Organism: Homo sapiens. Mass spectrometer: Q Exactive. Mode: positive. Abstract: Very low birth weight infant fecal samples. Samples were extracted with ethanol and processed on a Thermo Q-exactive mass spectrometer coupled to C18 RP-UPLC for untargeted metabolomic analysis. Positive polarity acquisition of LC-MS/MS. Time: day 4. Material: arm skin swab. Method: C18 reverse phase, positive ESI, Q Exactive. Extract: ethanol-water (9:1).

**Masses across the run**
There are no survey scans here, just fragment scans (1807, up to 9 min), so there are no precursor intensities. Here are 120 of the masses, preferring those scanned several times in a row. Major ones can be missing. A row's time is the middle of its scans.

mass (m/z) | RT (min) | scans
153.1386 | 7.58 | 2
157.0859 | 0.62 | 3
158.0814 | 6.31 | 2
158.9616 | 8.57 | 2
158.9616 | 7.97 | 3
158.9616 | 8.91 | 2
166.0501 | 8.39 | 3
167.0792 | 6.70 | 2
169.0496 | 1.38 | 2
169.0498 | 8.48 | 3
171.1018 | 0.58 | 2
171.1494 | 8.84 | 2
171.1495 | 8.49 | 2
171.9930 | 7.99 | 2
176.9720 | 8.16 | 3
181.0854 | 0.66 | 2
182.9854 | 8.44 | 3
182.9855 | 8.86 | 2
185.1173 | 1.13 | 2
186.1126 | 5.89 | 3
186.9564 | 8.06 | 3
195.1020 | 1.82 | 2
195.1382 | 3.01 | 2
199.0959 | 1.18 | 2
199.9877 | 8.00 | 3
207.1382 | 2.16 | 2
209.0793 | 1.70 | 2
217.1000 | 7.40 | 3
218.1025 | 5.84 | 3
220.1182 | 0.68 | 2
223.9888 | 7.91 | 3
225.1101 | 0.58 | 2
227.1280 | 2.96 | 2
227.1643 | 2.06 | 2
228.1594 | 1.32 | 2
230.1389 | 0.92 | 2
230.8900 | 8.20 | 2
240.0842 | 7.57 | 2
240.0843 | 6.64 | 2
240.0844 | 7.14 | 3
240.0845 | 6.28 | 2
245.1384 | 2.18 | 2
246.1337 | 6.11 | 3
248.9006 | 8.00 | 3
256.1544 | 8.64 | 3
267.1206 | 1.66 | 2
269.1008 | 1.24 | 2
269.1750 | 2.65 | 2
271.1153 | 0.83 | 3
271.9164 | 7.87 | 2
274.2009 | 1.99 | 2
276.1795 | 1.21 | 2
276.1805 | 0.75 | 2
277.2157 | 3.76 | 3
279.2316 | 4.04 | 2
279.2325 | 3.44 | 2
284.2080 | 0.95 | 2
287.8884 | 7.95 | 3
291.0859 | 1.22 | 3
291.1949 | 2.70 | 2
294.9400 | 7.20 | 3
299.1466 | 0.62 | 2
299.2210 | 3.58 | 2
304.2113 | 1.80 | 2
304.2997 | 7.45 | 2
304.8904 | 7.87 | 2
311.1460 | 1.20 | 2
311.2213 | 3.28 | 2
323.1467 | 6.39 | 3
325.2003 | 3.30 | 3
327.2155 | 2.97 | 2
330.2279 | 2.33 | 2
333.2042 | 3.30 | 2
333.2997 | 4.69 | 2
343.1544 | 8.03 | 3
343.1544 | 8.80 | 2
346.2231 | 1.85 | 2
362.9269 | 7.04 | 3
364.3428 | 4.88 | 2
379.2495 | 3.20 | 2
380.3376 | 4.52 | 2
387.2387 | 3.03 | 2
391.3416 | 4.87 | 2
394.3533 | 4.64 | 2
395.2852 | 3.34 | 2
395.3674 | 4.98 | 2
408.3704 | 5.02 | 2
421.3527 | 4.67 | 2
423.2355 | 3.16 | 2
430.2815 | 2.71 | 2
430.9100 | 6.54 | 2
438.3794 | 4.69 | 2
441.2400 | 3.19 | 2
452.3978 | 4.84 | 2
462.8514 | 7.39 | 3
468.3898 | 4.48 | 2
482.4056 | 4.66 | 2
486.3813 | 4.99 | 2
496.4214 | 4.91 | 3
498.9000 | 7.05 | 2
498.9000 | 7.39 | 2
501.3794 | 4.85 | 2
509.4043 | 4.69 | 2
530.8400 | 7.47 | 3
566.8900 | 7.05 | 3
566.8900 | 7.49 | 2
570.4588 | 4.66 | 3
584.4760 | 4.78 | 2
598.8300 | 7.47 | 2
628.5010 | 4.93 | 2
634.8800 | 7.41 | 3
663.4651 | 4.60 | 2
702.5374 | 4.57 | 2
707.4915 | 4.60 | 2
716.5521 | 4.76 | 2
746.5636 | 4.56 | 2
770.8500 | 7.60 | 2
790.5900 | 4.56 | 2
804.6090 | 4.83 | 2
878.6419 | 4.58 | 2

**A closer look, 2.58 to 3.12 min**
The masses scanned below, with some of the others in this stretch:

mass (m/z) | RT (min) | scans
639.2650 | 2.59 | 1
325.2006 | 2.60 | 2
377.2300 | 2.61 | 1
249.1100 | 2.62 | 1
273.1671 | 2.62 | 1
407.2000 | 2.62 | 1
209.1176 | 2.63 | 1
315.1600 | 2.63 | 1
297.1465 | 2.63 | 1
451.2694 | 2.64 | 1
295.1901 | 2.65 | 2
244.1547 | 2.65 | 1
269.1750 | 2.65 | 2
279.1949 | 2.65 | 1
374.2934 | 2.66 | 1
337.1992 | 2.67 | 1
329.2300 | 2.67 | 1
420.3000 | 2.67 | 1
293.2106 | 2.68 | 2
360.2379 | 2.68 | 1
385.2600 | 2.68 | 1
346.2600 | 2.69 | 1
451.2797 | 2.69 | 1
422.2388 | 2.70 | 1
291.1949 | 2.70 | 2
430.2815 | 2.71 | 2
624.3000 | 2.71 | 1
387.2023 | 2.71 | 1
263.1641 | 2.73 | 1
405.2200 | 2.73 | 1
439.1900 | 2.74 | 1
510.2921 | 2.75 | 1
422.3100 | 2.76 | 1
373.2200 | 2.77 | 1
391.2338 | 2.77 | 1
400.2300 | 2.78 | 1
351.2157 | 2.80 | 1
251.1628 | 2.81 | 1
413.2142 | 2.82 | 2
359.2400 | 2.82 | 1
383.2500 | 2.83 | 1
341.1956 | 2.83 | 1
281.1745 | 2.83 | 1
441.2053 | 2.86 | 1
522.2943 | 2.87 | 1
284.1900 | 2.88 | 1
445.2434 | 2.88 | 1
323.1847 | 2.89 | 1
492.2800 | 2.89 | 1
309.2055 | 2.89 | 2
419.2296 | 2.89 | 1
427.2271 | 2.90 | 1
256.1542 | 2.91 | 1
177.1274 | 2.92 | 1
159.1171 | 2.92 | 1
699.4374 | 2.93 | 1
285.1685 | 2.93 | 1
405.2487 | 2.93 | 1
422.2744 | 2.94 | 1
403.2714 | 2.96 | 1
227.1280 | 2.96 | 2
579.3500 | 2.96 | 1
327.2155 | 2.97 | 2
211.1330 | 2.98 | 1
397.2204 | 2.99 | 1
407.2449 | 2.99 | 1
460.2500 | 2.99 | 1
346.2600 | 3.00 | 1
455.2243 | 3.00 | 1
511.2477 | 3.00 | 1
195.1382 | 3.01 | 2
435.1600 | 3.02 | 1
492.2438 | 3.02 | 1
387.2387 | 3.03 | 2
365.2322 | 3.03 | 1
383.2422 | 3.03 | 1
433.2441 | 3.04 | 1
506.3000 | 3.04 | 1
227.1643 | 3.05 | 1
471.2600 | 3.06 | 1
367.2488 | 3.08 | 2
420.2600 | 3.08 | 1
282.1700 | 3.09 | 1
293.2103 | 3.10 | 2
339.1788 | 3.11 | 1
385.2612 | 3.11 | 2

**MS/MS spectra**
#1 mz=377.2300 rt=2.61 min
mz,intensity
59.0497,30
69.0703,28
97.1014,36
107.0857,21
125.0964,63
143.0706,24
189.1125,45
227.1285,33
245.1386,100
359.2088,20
Tentative composition C22H33O5+. The call may need more than this one scan.

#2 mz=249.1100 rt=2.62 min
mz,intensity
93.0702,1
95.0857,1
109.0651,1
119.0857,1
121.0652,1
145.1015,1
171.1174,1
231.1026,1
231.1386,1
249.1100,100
C12H18NaO4+; most likely C12H18O4 as [M+Na]+. No structure assigned. This scan alone may not settle the call.

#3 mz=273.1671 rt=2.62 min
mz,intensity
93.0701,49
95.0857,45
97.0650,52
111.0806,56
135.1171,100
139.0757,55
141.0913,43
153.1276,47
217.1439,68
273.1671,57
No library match. Ranked ion formulas (unconfirmed): C12H26NaO5+, score 0.34. Small ions: 135.1171 C10H15+, 95.0857 C7H11+, 93.0701 C7H9+.

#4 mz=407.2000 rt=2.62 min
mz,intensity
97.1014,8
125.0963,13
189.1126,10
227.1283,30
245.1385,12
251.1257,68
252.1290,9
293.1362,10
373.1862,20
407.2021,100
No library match. No formula scored well. Small ions: 97.1014 C7H13+.

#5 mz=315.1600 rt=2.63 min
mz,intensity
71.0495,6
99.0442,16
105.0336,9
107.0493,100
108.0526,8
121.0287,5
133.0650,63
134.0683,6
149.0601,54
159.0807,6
Assigned product ions: 133.0650 C9H9O+, 107.0493 C7H7O+. [M+H]+ of C19H22O4; probably Platyphyllonol, O=C(CCc1ccc(O)cc1)CC(O)CCc1ccc(O)cc1 or a near isomer.
Structure candidates for C19H22O4 [M+H]+, most likely first: Platyphyllonol, O=C(CCc1ccc(O)cc1)CC(O)CCc1ccc(O)cc1: 37%; not listed: 63%

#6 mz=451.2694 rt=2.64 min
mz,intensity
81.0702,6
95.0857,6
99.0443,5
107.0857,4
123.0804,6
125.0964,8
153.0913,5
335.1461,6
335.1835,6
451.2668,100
Tentative composition C25H39O7+. This scan alone may not settle the call.

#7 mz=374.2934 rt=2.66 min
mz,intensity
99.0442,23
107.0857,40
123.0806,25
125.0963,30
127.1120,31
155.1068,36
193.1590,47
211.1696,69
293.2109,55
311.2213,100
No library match. No formula scored well. Small ions: 107.0857 C8H11+.

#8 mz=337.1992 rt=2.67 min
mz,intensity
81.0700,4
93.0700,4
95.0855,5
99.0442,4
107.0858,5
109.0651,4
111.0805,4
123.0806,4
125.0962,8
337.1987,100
Peaks explained: 109.0651 C7H9O+, 107.0858 C8H11+, 99.0442 C5H7O2+, 95.0855 C7H11+. Precursor ion composition C19H29O5+; no structure assigned.

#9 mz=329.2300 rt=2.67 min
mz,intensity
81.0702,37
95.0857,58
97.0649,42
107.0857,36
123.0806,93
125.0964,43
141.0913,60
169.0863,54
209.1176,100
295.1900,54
C18H33O5+; most likely C18H32O5 as [M+H]+. No structure assigned.

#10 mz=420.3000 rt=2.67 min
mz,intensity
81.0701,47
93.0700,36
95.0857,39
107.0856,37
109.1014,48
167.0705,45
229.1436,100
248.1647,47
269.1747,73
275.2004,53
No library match. No formula scored well. Small ions: 109.1014 C8H13+, 107.0856 C8H11+, 95.0857 C7H11+, 93.0700 C7H9+, 81.0701 C6H9+.

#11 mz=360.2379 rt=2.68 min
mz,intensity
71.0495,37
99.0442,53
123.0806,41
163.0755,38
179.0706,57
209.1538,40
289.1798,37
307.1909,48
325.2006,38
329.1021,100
Peaks explained: 325.2006 C18H29O5+, 307.1909 C18H27O4+, 209.1538 C13H21O2+, 179.0706 C10H11O3+, 163.0755 C10H11O2+, 99.0442 C5H7O2+. C18H34NO6+; most likely C18H30O6 as [M+NH4]+. No structure assigned.

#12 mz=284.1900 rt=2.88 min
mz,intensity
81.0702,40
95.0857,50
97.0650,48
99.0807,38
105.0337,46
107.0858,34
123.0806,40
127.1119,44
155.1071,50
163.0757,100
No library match. No formula scored well. Small ions: 107.0858 C8H11+, 95.0857 C7H11+, 81.0702 C6H9+.

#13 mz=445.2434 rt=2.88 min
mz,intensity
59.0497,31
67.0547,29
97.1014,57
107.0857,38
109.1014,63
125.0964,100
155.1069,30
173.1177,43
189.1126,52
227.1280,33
Peaks explained: 189.1126 C9H17O4+, 173.1177 C9H17O3+, 109.1014 C8H13+, 97.1014 C7H13+. Tentative composition C22H37O9+.

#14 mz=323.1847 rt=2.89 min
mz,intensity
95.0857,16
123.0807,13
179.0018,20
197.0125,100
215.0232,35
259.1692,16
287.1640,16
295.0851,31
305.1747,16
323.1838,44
Ion formula C18H27O5+; adduct and structure open. This scan alone may not settle the call.

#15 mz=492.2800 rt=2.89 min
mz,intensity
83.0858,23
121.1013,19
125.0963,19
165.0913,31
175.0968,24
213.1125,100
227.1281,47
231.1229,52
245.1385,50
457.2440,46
Fragments: 245.1385 C12H21O5+, 231.1229 C11H19O5+, 227.1281 C12H19O4+, 213.1125 C11H17O4+. Tentative composition C23H42NO10+.

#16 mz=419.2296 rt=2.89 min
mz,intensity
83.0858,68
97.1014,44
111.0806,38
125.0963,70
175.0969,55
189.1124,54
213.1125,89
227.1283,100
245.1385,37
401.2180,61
Fragment formulas: 401.2180 C20H33O8+, 227.1283 C12H19O4+, 213.1125 C11H17O4+, 83.0858 C6H11+. Tentative composition C20H35O9+.

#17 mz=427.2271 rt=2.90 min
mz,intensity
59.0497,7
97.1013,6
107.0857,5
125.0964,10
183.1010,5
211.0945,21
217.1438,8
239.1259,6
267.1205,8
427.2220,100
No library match. Ranked ion formulas (unconfirmed): C20H36NaO8+, score 0.08. Small ions: 107.0857 C8H11+, 97.1013 C7H13+, 59.0497 C3H7O+.

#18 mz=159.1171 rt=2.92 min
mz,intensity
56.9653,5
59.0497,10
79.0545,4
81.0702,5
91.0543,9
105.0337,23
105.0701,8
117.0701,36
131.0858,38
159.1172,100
Ion formula C12H15+; adduct and structure open. Possibly formed in the source.

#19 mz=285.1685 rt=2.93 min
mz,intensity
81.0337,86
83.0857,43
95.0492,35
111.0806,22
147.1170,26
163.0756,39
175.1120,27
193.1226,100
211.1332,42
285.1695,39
Fragments: 193.1226 C12H17O2+, 81.0337 C5H5O+. C15H25O5+; most likely C15H24O5 as [M+H]+. No structure assigned.
Structure candidates for C15H24O5 [M+H]+, most likely first: O=C(CCCCCCCc1ccco1)OCC(O)CO (in silico): 11%; CCC=CCC1C(=O)CCC1CC(=O)OCC(O)CO: 10%; not listed: 79%

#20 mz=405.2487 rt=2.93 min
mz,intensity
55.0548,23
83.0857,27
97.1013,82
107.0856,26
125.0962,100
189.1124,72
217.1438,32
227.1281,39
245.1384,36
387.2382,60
Assigned ions: 387.2382 C20H35O7+, 245.1384 C12H21O5+, 227.1281 C12H19O4+, 217.1438 C11H21O4+, 189.1124 C9H17O4+, 97.1013 C7H13+. Tentative composition C20H37O8+.

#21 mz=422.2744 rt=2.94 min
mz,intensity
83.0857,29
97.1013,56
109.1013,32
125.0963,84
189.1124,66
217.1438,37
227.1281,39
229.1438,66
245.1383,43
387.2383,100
Fragments: 387.2383 C20H35O7+, 245.1383 C12H21O5+, 229.1438 C12H21O4+, 227.1281 C12H19O4+, 189.1124 C9H17O4+, 97.1013 C7H13+. Tentative composition C20H40NO8+.

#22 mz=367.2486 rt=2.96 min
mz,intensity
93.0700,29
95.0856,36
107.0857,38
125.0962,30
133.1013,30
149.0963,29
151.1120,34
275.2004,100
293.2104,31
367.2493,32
Assigned ions: 275.2004 C18H27O2+, 107.0857 C8H11+. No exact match. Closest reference: FA 18:2;O3 ([M+H-H2O]+ 311.2217), shifted by +56.0262 (+C3H4O). Ion formula C21H35O5+. Treat the relationship as a lead only.

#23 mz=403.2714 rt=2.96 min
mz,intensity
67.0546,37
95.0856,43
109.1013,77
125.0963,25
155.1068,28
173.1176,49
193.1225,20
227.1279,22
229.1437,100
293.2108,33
C21H39O7+; most likely C21H38O7 as [M+H]+. No structure assigned.

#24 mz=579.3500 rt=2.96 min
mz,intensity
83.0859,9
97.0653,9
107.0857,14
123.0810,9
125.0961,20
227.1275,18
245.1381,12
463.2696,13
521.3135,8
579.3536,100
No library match. Ranked ion formulas (unconfirmed): C32H51O9+, score 0.20. Small ions: 107.0857 C8H11+, 97.0653 C6H9O+, 83.0859 C6H11+.

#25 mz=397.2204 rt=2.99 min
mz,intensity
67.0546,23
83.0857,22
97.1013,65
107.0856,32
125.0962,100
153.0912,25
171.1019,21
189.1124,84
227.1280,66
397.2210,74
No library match. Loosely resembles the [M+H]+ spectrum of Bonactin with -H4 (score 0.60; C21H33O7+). Ranked ion formulas (unconfirmed): C21H33O7+, score 0.77; C19H34NaO7+, score 0.12. If right, neutral C21H32O7, [M+H]+. If C21H33O7+: peaks explained: 227.1280 C12H19O4+, 189.1124 C9H17O4+, 97.1013 C7H13+.

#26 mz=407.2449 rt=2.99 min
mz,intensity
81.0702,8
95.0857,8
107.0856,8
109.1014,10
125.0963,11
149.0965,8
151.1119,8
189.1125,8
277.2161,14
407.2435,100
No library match. Ranked ion formulas (unconfirmed): C23H35O6+, score 0.21. Small ions: 109.1014 C8H13+, 107.0856 C8H11+, 95.0857 C7H11+, 81.0702 C6H9+.

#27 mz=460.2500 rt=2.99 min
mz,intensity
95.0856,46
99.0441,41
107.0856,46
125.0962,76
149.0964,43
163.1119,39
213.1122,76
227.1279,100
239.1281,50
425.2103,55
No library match. Ranked ion formulas (unconfirmed): C29H34NO4+, score 0.19. Small ions: 107.0856 C8H11+, 95.0856 C7H11+.

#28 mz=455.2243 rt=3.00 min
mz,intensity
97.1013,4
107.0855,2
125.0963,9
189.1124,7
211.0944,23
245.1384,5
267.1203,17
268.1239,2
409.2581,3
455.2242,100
Fragment formulas: 267.1203 C12H20NaO5+, 211.0944 C9H16NaO4+. Tentative composition C21H36NaO9+.

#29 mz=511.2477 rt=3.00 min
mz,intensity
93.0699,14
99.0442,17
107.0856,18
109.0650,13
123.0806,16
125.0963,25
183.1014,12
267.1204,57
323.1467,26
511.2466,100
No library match. Ranked ion formulas (unconfirmed): C24H40NaO10+, score 0.08. Small ions: 107.0856 C8H11+, 93.0699 C7H9+.

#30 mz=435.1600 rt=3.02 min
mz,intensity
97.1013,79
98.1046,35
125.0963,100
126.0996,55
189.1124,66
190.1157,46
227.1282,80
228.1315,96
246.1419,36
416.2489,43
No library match. No formula scored well. Small ions: 97.1013 C7H13+.

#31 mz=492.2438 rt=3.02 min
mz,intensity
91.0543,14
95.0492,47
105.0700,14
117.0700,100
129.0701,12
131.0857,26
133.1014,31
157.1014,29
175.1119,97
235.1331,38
C22H38NO11+; most likely C22H34O11 as [M+NH4]+. No structure assigned. This scan alone may not settle the call.

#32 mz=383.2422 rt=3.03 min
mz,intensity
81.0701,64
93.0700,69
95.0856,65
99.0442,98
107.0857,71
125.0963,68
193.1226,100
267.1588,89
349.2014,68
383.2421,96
Peaks explained: 349.2014 C20H29O5+, 267.1588 C15H23O4+, 193.1226 C12H17O2+, 107.0857 C8H11+, 99.0442 C5H7O2+, 93.0700 C7H9+. C21H35O6+; most likely C21H34O6 as [M+H]+. No structure assigned.

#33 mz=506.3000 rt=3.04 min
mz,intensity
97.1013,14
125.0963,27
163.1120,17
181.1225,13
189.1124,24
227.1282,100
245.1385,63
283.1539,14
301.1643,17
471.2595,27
Peaks explained: 471.2595 C24H39O9+, 301.1643 C15H25O6+, 245.1385 C12H21O5+, 227.1282 C12H19O4+, 189.1124 C9H17O4+, 163.1120 C11H15O+. Tentative composition C24H44NO10+.

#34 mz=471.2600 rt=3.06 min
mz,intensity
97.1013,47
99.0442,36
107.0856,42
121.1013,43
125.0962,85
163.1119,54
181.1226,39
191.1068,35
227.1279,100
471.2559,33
Tentative composition C24H39O9+.

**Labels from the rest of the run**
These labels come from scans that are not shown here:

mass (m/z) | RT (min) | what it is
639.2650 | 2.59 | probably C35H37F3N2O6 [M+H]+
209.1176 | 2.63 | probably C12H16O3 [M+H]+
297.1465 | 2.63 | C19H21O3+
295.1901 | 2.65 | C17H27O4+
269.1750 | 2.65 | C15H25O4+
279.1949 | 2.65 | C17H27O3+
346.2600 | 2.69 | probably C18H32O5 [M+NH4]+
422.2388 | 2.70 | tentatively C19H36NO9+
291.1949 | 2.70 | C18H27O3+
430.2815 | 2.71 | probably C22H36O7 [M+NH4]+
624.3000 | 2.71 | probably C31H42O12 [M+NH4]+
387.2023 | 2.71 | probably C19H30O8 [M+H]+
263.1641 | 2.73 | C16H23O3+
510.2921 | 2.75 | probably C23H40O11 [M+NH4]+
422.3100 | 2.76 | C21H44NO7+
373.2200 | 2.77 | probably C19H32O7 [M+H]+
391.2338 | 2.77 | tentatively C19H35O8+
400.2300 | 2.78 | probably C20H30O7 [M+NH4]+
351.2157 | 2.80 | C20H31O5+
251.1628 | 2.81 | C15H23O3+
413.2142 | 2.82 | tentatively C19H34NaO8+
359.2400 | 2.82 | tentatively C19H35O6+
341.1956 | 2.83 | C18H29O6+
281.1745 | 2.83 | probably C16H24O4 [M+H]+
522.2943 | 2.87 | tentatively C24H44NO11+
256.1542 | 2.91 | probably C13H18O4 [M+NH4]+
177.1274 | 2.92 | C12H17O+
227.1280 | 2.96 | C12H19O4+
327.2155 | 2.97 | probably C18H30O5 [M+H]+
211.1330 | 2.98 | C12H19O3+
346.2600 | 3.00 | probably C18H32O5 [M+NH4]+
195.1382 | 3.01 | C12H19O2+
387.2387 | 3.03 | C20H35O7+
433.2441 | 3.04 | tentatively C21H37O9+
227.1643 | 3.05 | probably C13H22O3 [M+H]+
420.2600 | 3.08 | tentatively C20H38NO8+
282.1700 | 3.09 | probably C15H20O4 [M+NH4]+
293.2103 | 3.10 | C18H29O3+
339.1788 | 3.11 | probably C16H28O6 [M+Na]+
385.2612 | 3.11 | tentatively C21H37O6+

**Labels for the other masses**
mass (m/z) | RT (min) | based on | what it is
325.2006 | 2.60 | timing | probably [M+H-H2O]+ of the molecule that gives 360.2379 (C18H30O6)
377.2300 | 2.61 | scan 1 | tentatively C22H33O5+
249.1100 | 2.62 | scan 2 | probably C12H18O4 [M+Na]+
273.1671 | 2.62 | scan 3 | unlabelled
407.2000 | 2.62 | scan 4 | unlabelled
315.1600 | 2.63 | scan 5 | likely Platyphyllonol or an isomer, C19H22O4 [M+H]+
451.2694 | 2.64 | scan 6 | tentatively C25H39O7+
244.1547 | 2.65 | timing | probably [M+NH4]+ of the molecule that gives 249.1100 (C12H18O4)
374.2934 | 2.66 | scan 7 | unlabelled
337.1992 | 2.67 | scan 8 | C19H29O5+
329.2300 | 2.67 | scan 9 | probably C18H32O5 [M+H]+
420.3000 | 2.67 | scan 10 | unlabelled
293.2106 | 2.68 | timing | probably [M+H-2H2O]+ of the molecule that gives 329.2300 (C18H32O5)
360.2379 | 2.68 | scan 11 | probably C18H30O6 [M+NH4]+
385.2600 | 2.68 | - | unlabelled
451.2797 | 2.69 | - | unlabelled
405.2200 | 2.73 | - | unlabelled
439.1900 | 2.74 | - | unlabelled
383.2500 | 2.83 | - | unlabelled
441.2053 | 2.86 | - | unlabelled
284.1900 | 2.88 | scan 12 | unlabelled
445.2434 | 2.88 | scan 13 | tentatively C22H37O9+
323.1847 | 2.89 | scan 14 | probably C18H27O5+
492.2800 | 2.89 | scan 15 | tentatively C23H42NO10+
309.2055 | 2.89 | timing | probably [M+H-H2O]+ of the molecule that gives 327.2155 (C18H30O5)
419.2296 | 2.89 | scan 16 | tentatively C20H35O9+
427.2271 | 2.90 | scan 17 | unlabelled
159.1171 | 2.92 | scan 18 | probably C12H15+
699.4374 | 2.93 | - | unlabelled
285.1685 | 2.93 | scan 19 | probably C15H24O5 [M+H]+
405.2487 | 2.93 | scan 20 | tentatively C20H37O8+
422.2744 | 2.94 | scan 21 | tentatively C20H40NO8+
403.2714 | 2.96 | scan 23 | probably C21H38O7 [M+H]+
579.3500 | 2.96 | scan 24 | unlabelled
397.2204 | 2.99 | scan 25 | unlabelled
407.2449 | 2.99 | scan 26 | unlabelled
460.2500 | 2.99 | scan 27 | unlabelled
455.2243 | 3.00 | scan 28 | tentatively C21H36NaO9+
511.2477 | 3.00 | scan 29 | unlabelled
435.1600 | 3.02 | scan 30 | unlabelled
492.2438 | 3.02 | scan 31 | probably C22H34O11 [M+NH4]+
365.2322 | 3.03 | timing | probably [M+H-H2O]+ of the molecule that gives 383.2422 (C21H34O6)
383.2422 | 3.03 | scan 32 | probably C21H34O6 [M+H]+
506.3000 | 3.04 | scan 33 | tentatively C24H44NO10+
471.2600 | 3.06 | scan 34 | tentatively C24H39O9+
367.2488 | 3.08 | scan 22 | C21H35O5+

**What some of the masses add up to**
- At 2.62 min, 2 masses probably come from one molecule, C12H18O4: 249.1100 [M+Na]+ and 244.1547 [M+NH4]+.
- At 2.67 min, 2 masses probably come from one molecule, C18H32O5: 329.2300 [M+H]+ and 293.2106 [M+H-2H2O]+.
- At 2.68 min, 2 masses probably come from one molecule, C18H30O6: 360.2379 [M+NH4]+ and 325.2006 [M+H-H2O]+.
- At 2.97 min, 2 masses probably come from one molecule, C18H30O5: 327.2155 [M+H]+ and 309.2055 [M+H-H2O]+.
- At 3.03 min, 2 masses probably come from one molecule, C21H34O6: 383.2422 [M+H]+ and 365.2322 [M+H-H2O]+.